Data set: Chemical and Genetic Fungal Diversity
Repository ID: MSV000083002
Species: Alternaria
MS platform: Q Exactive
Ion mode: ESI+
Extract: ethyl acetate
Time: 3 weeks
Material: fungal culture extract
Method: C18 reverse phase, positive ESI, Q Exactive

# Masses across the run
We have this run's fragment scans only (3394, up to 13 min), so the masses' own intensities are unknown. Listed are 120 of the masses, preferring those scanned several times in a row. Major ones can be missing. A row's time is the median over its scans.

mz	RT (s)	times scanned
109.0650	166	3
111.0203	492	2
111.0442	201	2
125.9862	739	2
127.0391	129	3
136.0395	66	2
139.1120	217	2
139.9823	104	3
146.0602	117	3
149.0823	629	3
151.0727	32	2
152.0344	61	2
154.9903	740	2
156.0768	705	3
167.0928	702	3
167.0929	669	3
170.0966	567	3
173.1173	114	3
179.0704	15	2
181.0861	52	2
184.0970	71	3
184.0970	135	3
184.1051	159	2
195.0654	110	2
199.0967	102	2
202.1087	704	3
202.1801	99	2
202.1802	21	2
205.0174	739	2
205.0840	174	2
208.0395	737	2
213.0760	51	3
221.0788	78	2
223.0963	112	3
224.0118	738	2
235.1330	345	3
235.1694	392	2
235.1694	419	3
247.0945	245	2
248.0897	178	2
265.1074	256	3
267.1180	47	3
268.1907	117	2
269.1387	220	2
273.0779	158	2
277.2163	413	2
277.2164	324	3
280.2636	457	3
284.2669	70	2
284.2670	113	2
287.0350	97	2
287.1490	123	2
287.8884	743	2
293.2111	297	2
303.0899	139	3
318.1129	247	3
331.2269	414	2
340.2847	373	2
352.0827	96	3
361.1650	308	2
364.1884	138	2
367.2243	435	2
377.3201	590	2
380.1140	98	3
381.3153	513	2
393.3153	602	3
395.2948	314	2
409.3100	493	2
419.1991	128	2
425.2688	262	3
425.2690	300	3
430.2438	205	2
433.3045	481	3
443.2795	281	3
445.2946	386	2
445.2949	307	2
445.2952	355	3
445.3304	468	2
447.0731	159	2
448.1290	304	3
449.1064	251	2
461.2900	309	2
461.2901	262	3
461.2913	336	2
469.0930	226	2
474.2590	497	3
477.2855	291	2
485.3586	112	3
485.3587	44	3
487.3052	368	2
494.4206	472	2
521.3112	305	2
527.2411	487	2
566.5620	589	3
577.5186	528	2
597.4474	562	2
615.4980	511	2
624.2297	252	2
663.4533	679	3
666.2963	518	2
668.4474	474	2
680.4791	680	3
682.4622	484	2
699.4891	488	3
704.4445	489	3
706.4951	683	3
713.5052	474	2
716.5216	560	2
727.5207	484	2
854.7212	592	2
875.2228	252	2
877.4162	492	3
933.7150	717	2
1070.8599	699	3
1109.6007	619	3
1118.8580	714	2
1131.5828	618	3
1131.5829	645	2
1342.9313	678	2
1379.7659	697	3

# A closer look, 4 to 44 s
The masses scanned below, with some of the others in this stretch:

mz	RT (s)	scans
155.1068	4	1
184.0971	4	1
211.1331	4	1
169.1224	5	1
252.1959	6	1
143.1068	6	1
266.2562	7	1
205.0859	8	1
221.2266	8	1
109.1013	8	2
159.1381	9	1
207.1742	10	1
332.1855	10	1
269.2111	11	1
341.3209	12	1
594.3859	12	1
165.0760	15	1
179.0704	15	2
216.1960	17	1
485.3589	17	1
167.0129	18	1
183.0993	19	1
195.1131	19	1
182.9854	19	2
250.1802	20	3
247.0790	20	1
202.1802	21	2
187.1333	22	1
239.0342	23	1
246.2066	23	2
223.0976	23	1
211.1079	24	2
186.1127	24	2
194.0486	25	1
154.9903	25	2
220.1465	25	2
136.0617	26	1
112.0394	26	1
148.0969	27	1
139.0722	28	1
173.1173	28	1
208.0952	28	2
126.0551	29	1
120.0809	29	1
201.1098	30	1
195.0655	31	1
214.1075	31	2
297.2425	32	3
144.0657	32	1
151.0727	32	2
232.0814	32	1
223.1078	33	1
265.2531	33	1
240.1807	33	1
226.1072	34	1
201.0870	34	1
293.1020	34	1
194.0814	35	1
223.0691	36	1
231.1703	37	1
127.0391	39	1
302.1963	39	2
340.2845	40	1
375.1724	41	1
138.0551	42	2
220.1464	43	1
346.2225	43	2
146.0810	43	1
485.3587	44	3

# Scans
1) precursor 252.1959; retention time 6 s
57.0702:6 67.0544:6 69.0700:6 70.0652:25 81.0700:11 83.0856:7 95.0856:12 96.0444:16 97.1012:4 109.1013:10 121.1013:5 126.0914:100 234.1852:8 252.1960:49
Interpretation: Composition C15H26NO2+; not identified further. (p = 1.00).
Annotated peaks: 252.1960: precursor; 234.1852: C15H24NO+ (H2O lost); 126.0914: C7H12NO+; 121.1013: C9H13+; 109.1013: C8H13+; 97.1012: C7H13+; 96.0444: C5H6NO+; 95.0856: C7H11+; 83.0856: C6H11+; 81.0700: C6H9+; 70.0652: C4H8N+; 69.0700: C5H9+; 67.0544: C5H7+; 57.0702: C4H9+

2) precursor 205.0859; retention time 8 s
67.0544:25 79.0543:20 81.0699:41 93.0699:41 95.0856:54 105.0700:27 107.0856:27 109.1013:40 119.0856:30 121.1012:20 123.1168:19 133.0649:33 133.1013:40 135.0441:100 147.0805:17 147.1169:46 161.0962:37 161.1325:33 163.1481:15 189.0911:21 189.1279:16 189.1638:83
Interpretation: Composition C12H13O3+; not identified further. (p = 0.90).
Annotated peaks: 161.0962: C11H13O+ (CO2 lost); 147.0805: C10H11O+ (C2H2O2 lost); 135.0441: C8H7O2+ (C4H6O lost); 133.1013: C10H13+ (C2O3 lost); 133.0649: C9H9O+ (C3H4O2 lost); 121.1012: C9H13+ (C3O3 lost); 119.0856: C9H11+ (C3H2O3 lost); 107.0856: C8H11+ (C4H2O3 lost); 105.0700: C8H9+; 93.0699: C7H9+; 81.0699: C6H9+; 79.0543: C6H7+; 67.0544: C5H7+

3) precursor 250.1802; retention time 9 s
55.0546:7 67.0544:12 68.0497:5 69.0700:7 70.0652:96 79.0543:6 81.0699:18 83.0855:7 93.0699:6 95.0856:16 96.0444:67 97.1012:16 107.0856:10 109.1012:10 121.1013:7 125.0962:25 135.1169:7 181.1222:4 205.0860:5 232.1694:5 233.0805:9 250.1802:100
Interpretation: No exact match. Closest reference: *N1C=CCC1 with * = one 11:1;O3 acyl chain ([M+H-H2O]+ 266.1751), shifted by -15.9949 (-O). 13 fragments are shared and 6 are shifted. That gives C15H24NO2+. The scaffold is a hypothesis.
Annotated peaks: 250.1802: precursor; 232.1694: C15H22NO+ (H2O lost); 181.1222: C11H17O2+ (C4H7N lost); 135.1169: C10H15+; 125.0962: C8H13O+; 107.0856: C8H11+; 97.1012: C7H13+; 96.0444: C5H6NO+; 95.0856: C7H11+; 93.0699: C7H9+; 83.0855: C6H11+; 81.0699: C6H9+; 79.0543: C6H7+; 70.0652: C4H8N+; 69.0700: C5H9+; 68.0497: C4H6N+; 67.0544: C5H7+; 55.0546: C4H7+

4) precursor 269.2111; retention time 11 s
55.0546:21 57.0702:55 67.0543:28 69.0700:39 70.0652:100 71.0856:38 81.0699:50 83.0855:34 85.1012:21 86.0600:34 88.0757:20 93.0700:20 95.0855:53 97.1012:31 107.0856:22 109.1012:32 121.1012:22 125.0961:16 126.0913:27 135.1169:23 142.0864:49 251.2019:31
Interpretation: Fragments with one fitting formula: 135.1169 C10H15+, 125.0961 C8H13O+, 121.1012 C9H13+, 109.1012 C8H13+, 107.0856 C8H11+, 97.1012 C7H13+, 95.0855 C7H11+, 93.0700 C7H9+, 85.1012 C6H13+, 83.0855 C6H11+, 81.0699 C6H9+, 71.0856 C5H11+, 69.0700 C5H9+, 67.0543 C5H7+, 57.0702 C4H9+, 55.0546 C4H7+. No formula scored well. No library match.

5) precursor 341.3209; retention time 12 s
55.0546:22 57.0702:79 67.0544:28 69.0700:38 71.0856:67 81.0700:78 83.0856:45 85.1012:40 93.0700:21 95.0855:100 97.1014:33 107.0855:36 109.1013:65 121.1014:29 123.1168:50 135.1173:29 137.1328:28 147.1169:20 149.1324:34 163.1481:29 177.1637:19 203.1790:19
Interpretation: Ranked ion formulas (unconfirmed): C25H41+ 0.79. Under C25H41+: fragment formulas: 203.1790 C15H23+, 177.1637 C13H21+, 163.1481 C12H19+, 149.1324 C11H17+, 147.1169 C11H15+, 137.1328 C10H17+, 135.1173 C10H15+, 123.1168 C9H15+, 121.1014 C9H13+, 109.1013 C8H13+, 107.0855 C8H11+, 97.1014 C7H13+, 95.0855 C7H11+, 93.0700 C7H9+, 85.1012 C6H13+, 83.0856 C6H11+, 81.0700 C6H9+, 71.0856 C5H11+, 69.0700 C5H9+, 67.0544 C5H7+, 57.0702 C4H9+, 55.0546 C4H7+. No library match.

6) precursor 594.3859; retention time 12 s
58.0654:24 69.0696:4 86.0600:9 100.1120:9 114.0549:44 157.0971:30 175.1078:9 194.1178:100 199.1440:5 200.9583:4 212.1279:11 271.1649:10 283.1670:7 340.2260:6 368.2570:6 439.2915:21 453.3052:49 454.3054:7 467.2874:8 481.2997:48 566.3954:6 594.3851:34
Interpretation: Tentatively Destruxin B, CCC(C)C1N=C(O)C2CCCN2C(=O)C(CC(C)C)OC(=O)CCN=C(O)C(C)N(C)C(=O)C(C(C)C)N(C)C1=O or a related isomer (C30H51N5O7, [M+H]+). (p = 0.50). Class: Peptidomimetics.
Annotated peaks: 594.3851: precursor; 467.2874: C23H39N4O6+; 454.3054: C27H40N3O3+; 439.2915: C22H39N4O5+; 271.1649: C13H23N2O4+; 212.1279: C11H18NO3+; 199.1440: C10H19N2O2+; 194.1178: C11H16NO2+; 175.1078: C7H15N2O3+; 157.0971: C7H13N2O2+; 114.0549: C5H8NO2+; 100.1120: C6H14N+; 86.0600: C4H8NO+; 69.0696: C5H9+; 58.0654: C3H8N+

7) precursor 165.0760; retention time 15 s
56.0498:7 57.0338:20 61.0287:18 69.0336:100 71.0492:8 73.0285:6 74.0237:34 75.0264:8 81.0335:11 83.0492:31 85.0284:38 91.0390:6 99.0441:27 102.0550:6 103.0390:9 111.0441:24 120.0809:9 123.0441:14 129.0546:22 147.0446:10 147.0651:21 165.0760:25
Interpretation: Composition C6H13O5+; not identified further. (p = 1.00).
Ranked candidates: Mannitol, OCC(O)C(O)C(O)C(O)CO as [M+H-H2O]+: 9%; 1,5-anhydro-glucitol, OCC1OCC(O)C(O)C1O as [M+H]+: 9%; 2-[(1R)-1,2-dihydroxyethyl]oxolane-3,4-diol, OCC(O)C1OCC(O)C1O as [M+H]+: 7%; 3,4,5-trihydroxy-2-(hydroxymethyl)pentanal, O=CC(CO)C(O)C(O)CO as [M+H]+: 5%; none of these: 70%
Annotated peaks: 165.0760: precursor; 147.0651: C6H11O4+ (H2O lost); 129.0546: C6H9O3+ (2 H2O lost); 111.0441: C6H7O2+ (3 H2O lost); 103.0390: C4H7O3+ (C2H6O2 lost); 99.0441: C5H7O2+; 91.0390: C3H7O3+ (C3H6O2 lost); 85.0284: C4H5O2+; 83.0492: C5H7O+; 81.0335: C5H5O+; 73.0285: C3H5O2+ (C3H8O3 lost); 71.0492: C4H7O+ (C2H6O4 lost); 69.0336: C4H5O+; 61.0287: C2H5O2+; 57.0338: C3H5O+

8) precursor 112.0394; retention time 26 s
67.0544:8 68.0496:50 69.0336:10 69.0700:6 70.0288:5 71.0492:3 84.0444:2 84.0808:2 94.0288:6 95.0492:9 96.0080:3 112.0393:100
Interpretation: Ion C5H6NO2+, likely [M+H]+ of C5H5NO2; structure open. (p = 0.98).
Ranked candidates for C5H5NO2 [M+H]+: OC(O)=C1C=CN=C1 (in silico): 7%; Pyrrole-2-carboxylic acid, O=C(O)c1ccc[nH]1: 5%; 6-methylidene-3H-1,3-oxazin-2-one, C=C1C=CNC(=O)O1: 3%; 2H-oxazepin-7-one, O=C1C=CC=CNO1: 3%; none of these: 82%
Annotated peaks: 112.0393: precursor; 96.0080: C4H2NO2+ (CH4 lost); 94.0288: C5H4NO+ (H2O lost); 84.0444: C4H6NO+ (CO lost); 70.0288: C3H4NO+ (C2H2O lost); 69.0336: C4H5O+ (HNCO lost); 68.0496: C4H6N+ (CO2 lost)

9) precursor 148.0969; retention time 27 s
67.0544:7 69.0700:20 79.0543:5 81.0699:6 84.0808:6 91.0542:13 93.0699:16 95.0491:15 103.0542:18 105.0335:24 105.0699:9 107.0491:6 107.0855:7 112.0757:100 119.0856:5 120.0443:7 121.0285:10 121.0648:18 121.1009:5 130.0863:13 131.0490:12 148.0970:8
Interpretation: Composition C6H14NO3+; not identified further. (p = 1.00).
Annotated peaks: 148.0970: precursor; 130.0863: C6H12NO2+ (H2O lost); 112.0757: C6H10NO+ (2 H2O lost); 95.0491: C6H7O+ (2 H2O + NH3 lost); 84.0808: C5H10N+ (CH2O2 + H2O lost); 69.0700: C5H9+ (CH5NO3 lost); 67.0544: C5H7+

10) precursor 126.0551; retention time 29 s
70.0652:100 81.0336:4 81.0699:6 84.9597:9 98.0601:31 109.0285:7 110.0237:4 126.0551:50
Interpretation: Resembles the [M+H]+ spectrum of 4-Methylcatechol (Cc1ccc(O)c(O)c1, m/z 125.0597); the precursor differs by +N -CH. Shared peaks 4, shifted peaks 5. Formula C6H7NO2, [M+H]+. The scaffold is a hypothesis.
Annotated peaks: 126.0551: precursor; 98.0601: C5H8NO+ (CO lost); 70.0652: C4H8N+ (C2O2 lost)

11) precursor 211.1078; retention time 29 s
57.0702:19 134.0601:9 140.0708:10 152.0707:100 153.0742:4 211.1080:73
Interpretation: Composition C10H15N2O3+; not identified further. (p = 1.00).
Ranked candidates for C10H14N2O3 [M+H]+: CC(=O)NCc1c(CO)cnc(C)c1O: 14%; CC(=O)NCc1c(O)c(=O)cc(C)n1C: 5%; none of these: 81%
Annotated peaks: 211.1080: precursor; 152.0707: C8H10NO2+ (C2H5NO lost); 140.0708: C7H10NO2+ (C3H5NO lost); 134.0601: C8H8NO+ (C2H7NO2 lost); 57.0702: C4H9+

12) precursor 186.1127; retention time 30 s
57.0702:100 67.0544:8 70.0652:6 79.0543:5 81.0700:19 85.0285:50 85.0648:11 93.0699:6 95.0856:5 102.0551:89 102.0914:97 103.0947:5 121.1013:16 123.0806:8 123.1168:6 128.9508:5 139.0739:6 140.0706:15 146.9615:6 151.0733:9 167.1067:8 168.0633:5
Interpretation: Ion C9H16NO3+, likely [M+H]+ of C9H15NO3; structure open. (p = 0.83).
Ranked candidates for C9H15NO3 [M+H]+: CC(=O)CC(=O)NC(=O)CC(C)C (in silico): 7%; 2-methyl-N-(3-oxobutanoyl)butanamide, CCC(C)C(=O)NC(=O)CC(C)=O: 6%; N-(3-oxobutanoyl)pentanamide, CCCCC(=O)NC(=O)CC(C)=O: 4%; none of these: 83%
Annotated peaks: 140.0706: C7H10NO2+ (C2H6O lost); 123.0806: C8H11O+ (CH5NO2 lost); 102.0914: C5H12NO+ (C4H4O2 lost); 102.0551: C4H8NO2+ (C5H8O lost); 95.0856: C7H11+ (C2H5NO3 lost); 93.0699: C7H9+ (C2H7NO3 lost); 85.0648: C5H9O+; 85.0285: C4H5O2+; 81.0700: C6H9+; 79.0543: C6H7+; 70.0652: C4H8N+; 67.0544: C5H7+; 57.0702: C4H9+

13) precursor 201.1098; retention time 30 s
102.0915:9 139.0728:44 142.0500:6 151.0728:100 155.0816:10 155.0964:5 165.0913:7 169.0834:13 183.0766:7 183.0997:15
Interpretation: Ion C6H13N6O2+, likely [M+H]+ of C6H12N6O2; structure open. This scan alone may not settle the call. (p = 0.75).
Ranked candidates for C6H12N6O2 [M+H]+: COCNc1nc(N)nc(NCO)n1: 17%; none of these: 83%
Annotated peaks: 183.0997: C6H11N6O+ (H2O lost)

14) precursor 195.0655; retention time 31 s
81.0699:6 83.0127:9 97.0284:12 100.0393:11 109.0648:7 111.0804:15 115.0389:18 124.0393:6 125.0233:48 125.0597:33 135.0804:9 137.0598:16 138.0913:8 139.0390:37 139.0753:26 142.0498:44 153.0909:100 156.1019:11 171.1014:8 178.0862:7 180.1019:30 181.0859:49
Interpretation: Ion C10H11O4+, likely [M+H]+ of C10H10O4; structure open. Some main peaks are unassigned, so the spectrum may be mixed.

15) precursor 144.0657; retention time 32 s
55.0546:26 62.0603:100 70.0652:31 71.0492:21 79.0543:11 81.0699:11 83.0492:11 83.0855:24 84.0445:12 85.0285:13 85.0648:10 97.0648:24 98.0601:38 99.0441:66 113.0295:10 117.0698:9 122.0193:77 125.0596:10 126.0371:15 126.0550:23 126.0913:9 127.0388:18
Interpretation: Composition C6H10NO3+; not identified further. (p = 0.99).
Annotated peaks: 127.0388: C6H7O3+ (NH3 lost); 126.0550: C6H8NO2+ (H2O lost); 99.0441: C5H7O2+ (CH3NO lost); 98.0601: C5H8NO+ (CH2O2 lost); 85.0648: C5H9O+ (CHNO2 lost); 85.0285: C4H5O2+ (C2H5NO lost); 84.0445: C4H6NO+ (C2H4O2 lost); 83.0492: C5H7O+ (CH3NO2 lost); 71.0492: C4H7O+ (C2H3NO2 lost); 70.0652: C4H8N+ (C2H2O3 lost); 62.0603: C2H8NO+ (C4H2O2 lost); 55.0546: C4H7+ (C2H3NO3 lost)

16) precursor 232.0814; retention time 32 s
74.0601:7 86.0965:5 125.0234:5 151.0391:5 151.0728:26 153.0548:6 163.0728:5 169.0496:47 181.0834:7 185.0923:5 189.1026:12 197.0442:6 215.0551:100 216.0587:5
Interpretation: Ion C9H14NO6+, likely [M+NH4]+ of C9H10O6; structure open. (p = 0.99).
Annotated peaks: 215.0551: C9H11O6+ (NH3 lost); 197.0442: C9H9O5+ (H2O + NH3 lost); 169.0496: C8H9O4+ (CH5NO2 lost); 153.0548: C8H9O3+ (CH5NO3 lost); 151.0391: C8H7O3+; 125.0234: C6H5O3+

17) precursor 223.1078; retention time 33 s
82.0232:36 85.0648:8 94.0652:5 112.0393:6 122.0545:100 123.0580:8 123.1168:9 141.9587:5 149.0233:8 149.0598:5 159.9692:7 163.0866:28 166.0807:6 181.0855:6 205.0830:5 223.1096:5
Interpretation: Best ion formula, uncertain: C11H15N2O3+.

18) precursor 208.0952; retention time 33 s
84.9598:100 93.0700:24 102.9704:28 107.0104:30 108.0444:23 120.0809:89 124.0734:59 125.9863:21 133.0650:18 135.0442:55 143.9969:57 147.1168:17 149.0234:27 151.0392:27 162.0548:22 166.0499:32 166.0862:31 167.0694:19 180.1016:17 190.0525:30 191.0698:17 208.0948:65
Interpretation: Best ion formula, uncertain: C9H15NNaO3+. This ion alone may not settle the call.

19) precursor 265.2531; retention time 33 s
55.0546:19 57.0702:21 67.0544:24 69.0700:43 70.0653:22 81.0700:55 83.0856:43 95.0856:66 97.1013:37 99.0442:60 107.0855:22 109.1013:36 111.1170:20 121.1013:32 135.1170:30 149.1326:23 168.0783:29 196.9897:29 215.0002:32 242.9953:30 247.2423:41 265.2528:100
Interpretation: Mass differences fit H2O to 247.2423. Fragments with one fitting formula: 149.1326 C11H17+, 135.1170 C10H15+, 121.1013 C9H13+, 111.1170 C8H15+, 109.1013 C8H13+, 107.0855 C8H11+, 97.1013 C7H13+, 95.0856 C7H11+, 83.0856 C6H11+, 81.0700 C6H9+, 69.0700 C5H9+, 67.0544 C5H7+, 57.0702 C4H9+, 55.0546 C4H7+. No formula scored well. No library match.

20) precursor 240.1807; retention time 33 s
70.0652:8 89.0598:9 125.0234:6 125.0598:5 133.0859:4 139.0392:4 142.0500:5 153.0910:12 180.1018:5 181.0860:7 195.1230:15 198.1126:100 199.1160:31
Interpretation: Best ion formula, uncertain: C10H26NO5+. This scan alone may not settle the call. Some main peaks are unassigned, so the spectrum may be mixed.

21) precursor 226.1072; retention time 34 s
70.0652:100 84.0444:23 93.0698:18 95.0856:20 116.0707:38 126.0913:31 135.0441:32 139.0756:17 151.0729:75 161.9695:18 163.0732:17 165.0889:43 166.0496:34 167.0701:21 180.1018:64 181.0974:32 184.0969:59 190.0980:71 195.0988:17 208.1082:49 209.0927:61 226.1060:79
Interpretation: Best ion formula, uncertain: C11H16NO4+. (p = 0.88).
Annotated peaks: 226.1060: precursor; 184.0969: C9H14NO3+ (C2H2O lost); 180.1018: C10H14NO2+ (CH2O2 lost); 167.0701: C9H11O3+ (C2H5NO lost); 166.0496: C8H8NO3+ (C3H8O lost); 139.0756: C8H11O2+ (C3H5NO2 lost); 135.0441: C8H7O2+ (C3H9NO2 lost); 126.0913: C7H12NO+; 116.0707: C5H10NO2+; 95.0856: C7H11+; 93.0698: C7H9+; 84.0444: C4H6NO+; 70.0652: C4H8N+

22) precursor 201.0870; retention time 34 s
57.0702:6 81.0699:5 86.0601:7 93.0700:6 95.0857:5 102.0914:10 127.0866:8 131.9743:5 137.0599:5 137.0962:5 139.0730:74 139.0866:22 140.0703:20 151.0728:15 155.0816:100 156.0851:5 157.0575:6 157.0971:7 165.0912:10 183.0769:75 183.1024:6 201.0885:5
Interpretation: Ion C8H13N2O4+, likely [M+H]+ of C8H12N2O4; structure open. (p = 0.76).
Annotated peaks: 201.0885: precursor; 183.0769: C8H11N2O3+ (H2O lost); 157.0971: C7H13N2O2+ (CO2 lost); 155.0816: C7H11N2O2+ (CH2O2 lost); 140.0703: C7H10NO2+ (CH3NO2 lost); 139.0866: C7H11N2O+ (CH2O3 lost); 127.0866: C6H11N2O+ (C2H2O3 lost); 102.0914: C5H12NO+ (C3HNO3 lost); 95.0857: C7H11+; 93.0700: C7H9+; 86.0601: C4H8NO+; 81.0699: C6H9+; 57.0702: C4H9+

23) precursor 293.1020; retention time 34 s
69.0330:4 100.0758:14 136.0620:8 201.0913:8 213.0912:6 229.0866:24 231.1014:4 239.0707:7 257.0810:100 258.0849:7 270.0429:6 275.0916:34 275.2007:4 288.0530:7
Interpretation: [M+H]+ of C15H16O6, probably Altenuene, COc1cc(O)c2c(c1)C1=CC(O)C(O)CC1(C)OC2=O. (p = 0.90).
Ranked candidates for C15H16O6 [M+H]+: Altenuene, COc1cc(O)c2c(c1)C1=CC(O)C(O)CC1(C)OC2=O: 90%; none of these: 10%
Annotated peaks: 275.0916: C15H15O5+ (H2O lost); 257.0810: C15H13O4+ (2 H2O lost); 239.0707: C15H11O3+ (3 H2O lost); 231.1014: C14H15O3+ (CH2O3 lost); 229.0866: C14H13O3+ (CH2O2 + H2O lost); 213.0912: C14H13O2+ (CH4O4 lost); 201.0913: C13H13O2+ (C2H4O4 lost); 69.0330: C4H5O+

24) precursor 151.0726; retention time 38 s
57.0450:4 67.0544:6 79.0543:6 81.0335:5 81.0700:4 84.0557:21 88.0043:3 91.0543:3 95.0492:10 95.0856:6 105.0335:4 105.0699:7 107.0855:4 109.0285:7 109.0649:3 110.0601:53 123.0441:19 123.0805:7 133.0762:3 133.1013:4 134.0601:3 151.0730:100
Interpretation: Fragments with one fitting formula: 110.0601 C6H8NO+, 109.0649 C7H9O+, 95.0856 C7H11+, 95.0492 C6H7O+, 84.0557 C3H6N3+, 81.0700 C6H9+, 81.0335 C5H5O+, 79.0543 C6H7+, 67.0544 C5H7+, 57.0450 C2H5N2+. No formula scored well. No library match.

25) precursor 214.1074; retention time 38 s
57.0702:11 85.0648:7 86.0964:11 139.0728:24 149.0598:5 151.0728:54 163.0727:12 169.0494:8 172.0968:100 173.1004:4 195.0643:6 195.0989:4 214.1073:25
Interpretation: Ion C10H16NO4+, likely [M+H]+ of C10H15NO4; structure open. (p = 0.86).
Annotated peaks: 214.1073: precursor; 172.0968: C8H14NO3+ (C2H2O lost); 169.0494: C8H9O4+ (C2H7N lost); 149.0598: C9H9O2+; 86.0964: C5H12N+; 85.0648: C5H9O+; 57.0702: C4H9+

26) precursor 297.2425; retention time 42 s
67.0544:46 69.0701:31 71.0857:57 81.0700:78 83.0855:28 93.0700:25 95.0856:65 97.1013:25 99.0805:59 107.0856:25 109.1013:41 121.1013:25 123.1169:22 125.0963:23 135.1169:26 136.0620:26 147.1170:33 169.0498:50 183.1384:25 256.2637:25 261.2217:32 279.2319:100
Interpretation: Mass differences fit H2O to 279.2319, 2 H2O to 261.2217. Fragments with one fitting formula: 135.1169 C10H15+, 125.0963 C8H13O+, 123.1169 C9H15+, 121.1013 C9H13+, 109.1013 C8H13+, 107.0856 C8H11+, 99.0805 C6H11O+, 97.1013 C7H13+, 95.0856 C7H11+, 93.0700 C7H9+, 83.0855 C6H11+, 81.0700 C6H9+, 71.0857 C5H11+, 69.0701 C5H9+, 67.0544 C5H7+. No formula scored well. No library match.

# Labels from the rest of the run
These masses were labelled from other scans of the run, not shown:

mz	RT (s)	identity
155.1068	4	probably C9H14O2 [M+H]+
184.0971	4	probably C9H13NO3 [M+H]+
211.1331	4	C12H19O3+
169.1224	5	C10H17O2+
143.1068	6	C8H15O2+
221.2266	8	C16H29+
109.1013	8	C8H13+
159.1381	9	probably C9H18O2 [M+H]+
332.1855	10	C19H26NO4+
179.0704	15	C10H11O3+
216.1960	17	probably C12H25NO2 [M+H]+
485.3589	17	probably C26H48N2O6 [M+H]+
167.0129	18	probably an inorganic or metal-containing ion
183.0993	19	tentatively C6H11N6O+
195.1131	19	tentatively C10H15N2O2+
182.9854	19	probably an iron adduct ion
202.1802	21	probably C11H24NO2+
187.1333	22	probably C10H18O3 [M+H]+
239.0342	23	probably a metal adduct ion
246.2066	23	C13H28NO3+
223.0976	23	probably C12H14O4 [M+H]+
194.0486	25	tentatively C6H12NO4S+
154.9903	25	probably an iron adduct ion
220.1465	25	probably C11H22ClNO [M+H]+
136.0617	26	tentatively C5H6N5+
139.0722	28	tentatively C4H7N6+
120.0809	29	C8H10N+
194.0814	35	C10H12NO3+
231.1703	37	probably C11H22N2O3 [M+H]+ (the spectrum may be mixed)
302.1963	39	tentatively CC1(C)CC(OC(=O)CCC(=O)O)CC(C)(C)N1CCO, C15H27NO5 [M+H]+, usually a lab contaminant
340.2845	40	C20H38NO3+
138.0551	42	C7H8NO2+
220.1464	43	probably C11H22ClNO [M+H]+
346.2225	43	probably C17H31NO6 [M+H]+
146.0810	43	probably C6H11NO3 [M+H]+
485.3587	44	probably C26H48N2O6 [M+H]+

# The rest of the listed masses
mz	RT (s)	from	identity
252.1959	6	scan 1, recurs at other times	C15H26NO2+ (perhaps background, or a peak's tail)
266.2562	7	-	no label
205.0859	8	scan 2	C12H13O3+
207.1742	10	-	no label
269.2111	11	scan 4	no label
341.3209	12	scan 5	no label
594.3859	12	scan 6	tentatively Destruxin B or an isomer, C30H51N5O7 [M+H]+
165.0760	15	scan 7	C6H13O5+
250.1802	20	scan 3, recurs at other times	C15H24NO2+ (perhaps background, or a peak's tail)
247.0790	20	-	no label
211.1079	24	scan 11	C10H15N2O3+
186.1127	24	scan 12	probably C9H15NO3 [M+H]+
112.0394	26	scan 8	probably C5H5NO2 [M+H]+
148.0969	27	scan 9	C6H14NO3+
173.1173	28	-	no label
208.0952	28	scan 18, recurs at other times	tentatively C9H15NNaO3+ (perhaps background, or a peak's tail)
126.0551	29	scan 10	probably C6H7NO2 [M+H]+
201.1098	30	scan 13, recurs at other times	probably C6H12N6O2 [M+H]+ (perhaps background, or a peak's tail)
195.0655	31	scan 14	probably C10H10O4 [M+H]+ (the spectrum may be mixed)
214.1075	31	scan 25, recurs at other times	probably C10H15NO4 [M+H]+ (perhaps background, or a peak's tail)
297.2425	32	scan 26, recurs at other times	no label (perhaps background, or a peak's tail)
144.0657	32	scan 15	C6H10NO3+
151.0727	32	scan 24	no label
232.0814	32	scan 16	probably C9H10O6 [M+NH4]+
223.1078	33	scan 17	tentatively C11H15N2O3+
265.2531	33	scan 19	no label
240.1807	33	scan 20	tentatively C10H26NO5+ (the spectrum may be mixed)
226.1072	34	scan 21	tentatively C11H16NO4+
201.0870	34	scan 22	probably C8H12N2O4 [M+H]+
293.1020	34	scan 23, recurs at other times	likely Altenuene, C15H16O6 [M+H]+ (perhaps background, or a peak's tail)
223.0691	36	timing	probably [M+Na]+ of the molecule that gives 201.0870 (C8H12N2O4)
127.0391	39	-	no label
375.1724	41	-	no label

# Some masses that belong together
- At 34 s, 2 masses probably come from one molecule, C8H12N2O4: 201.0870 [M+H]+ and 223.0691 [M+Na]+.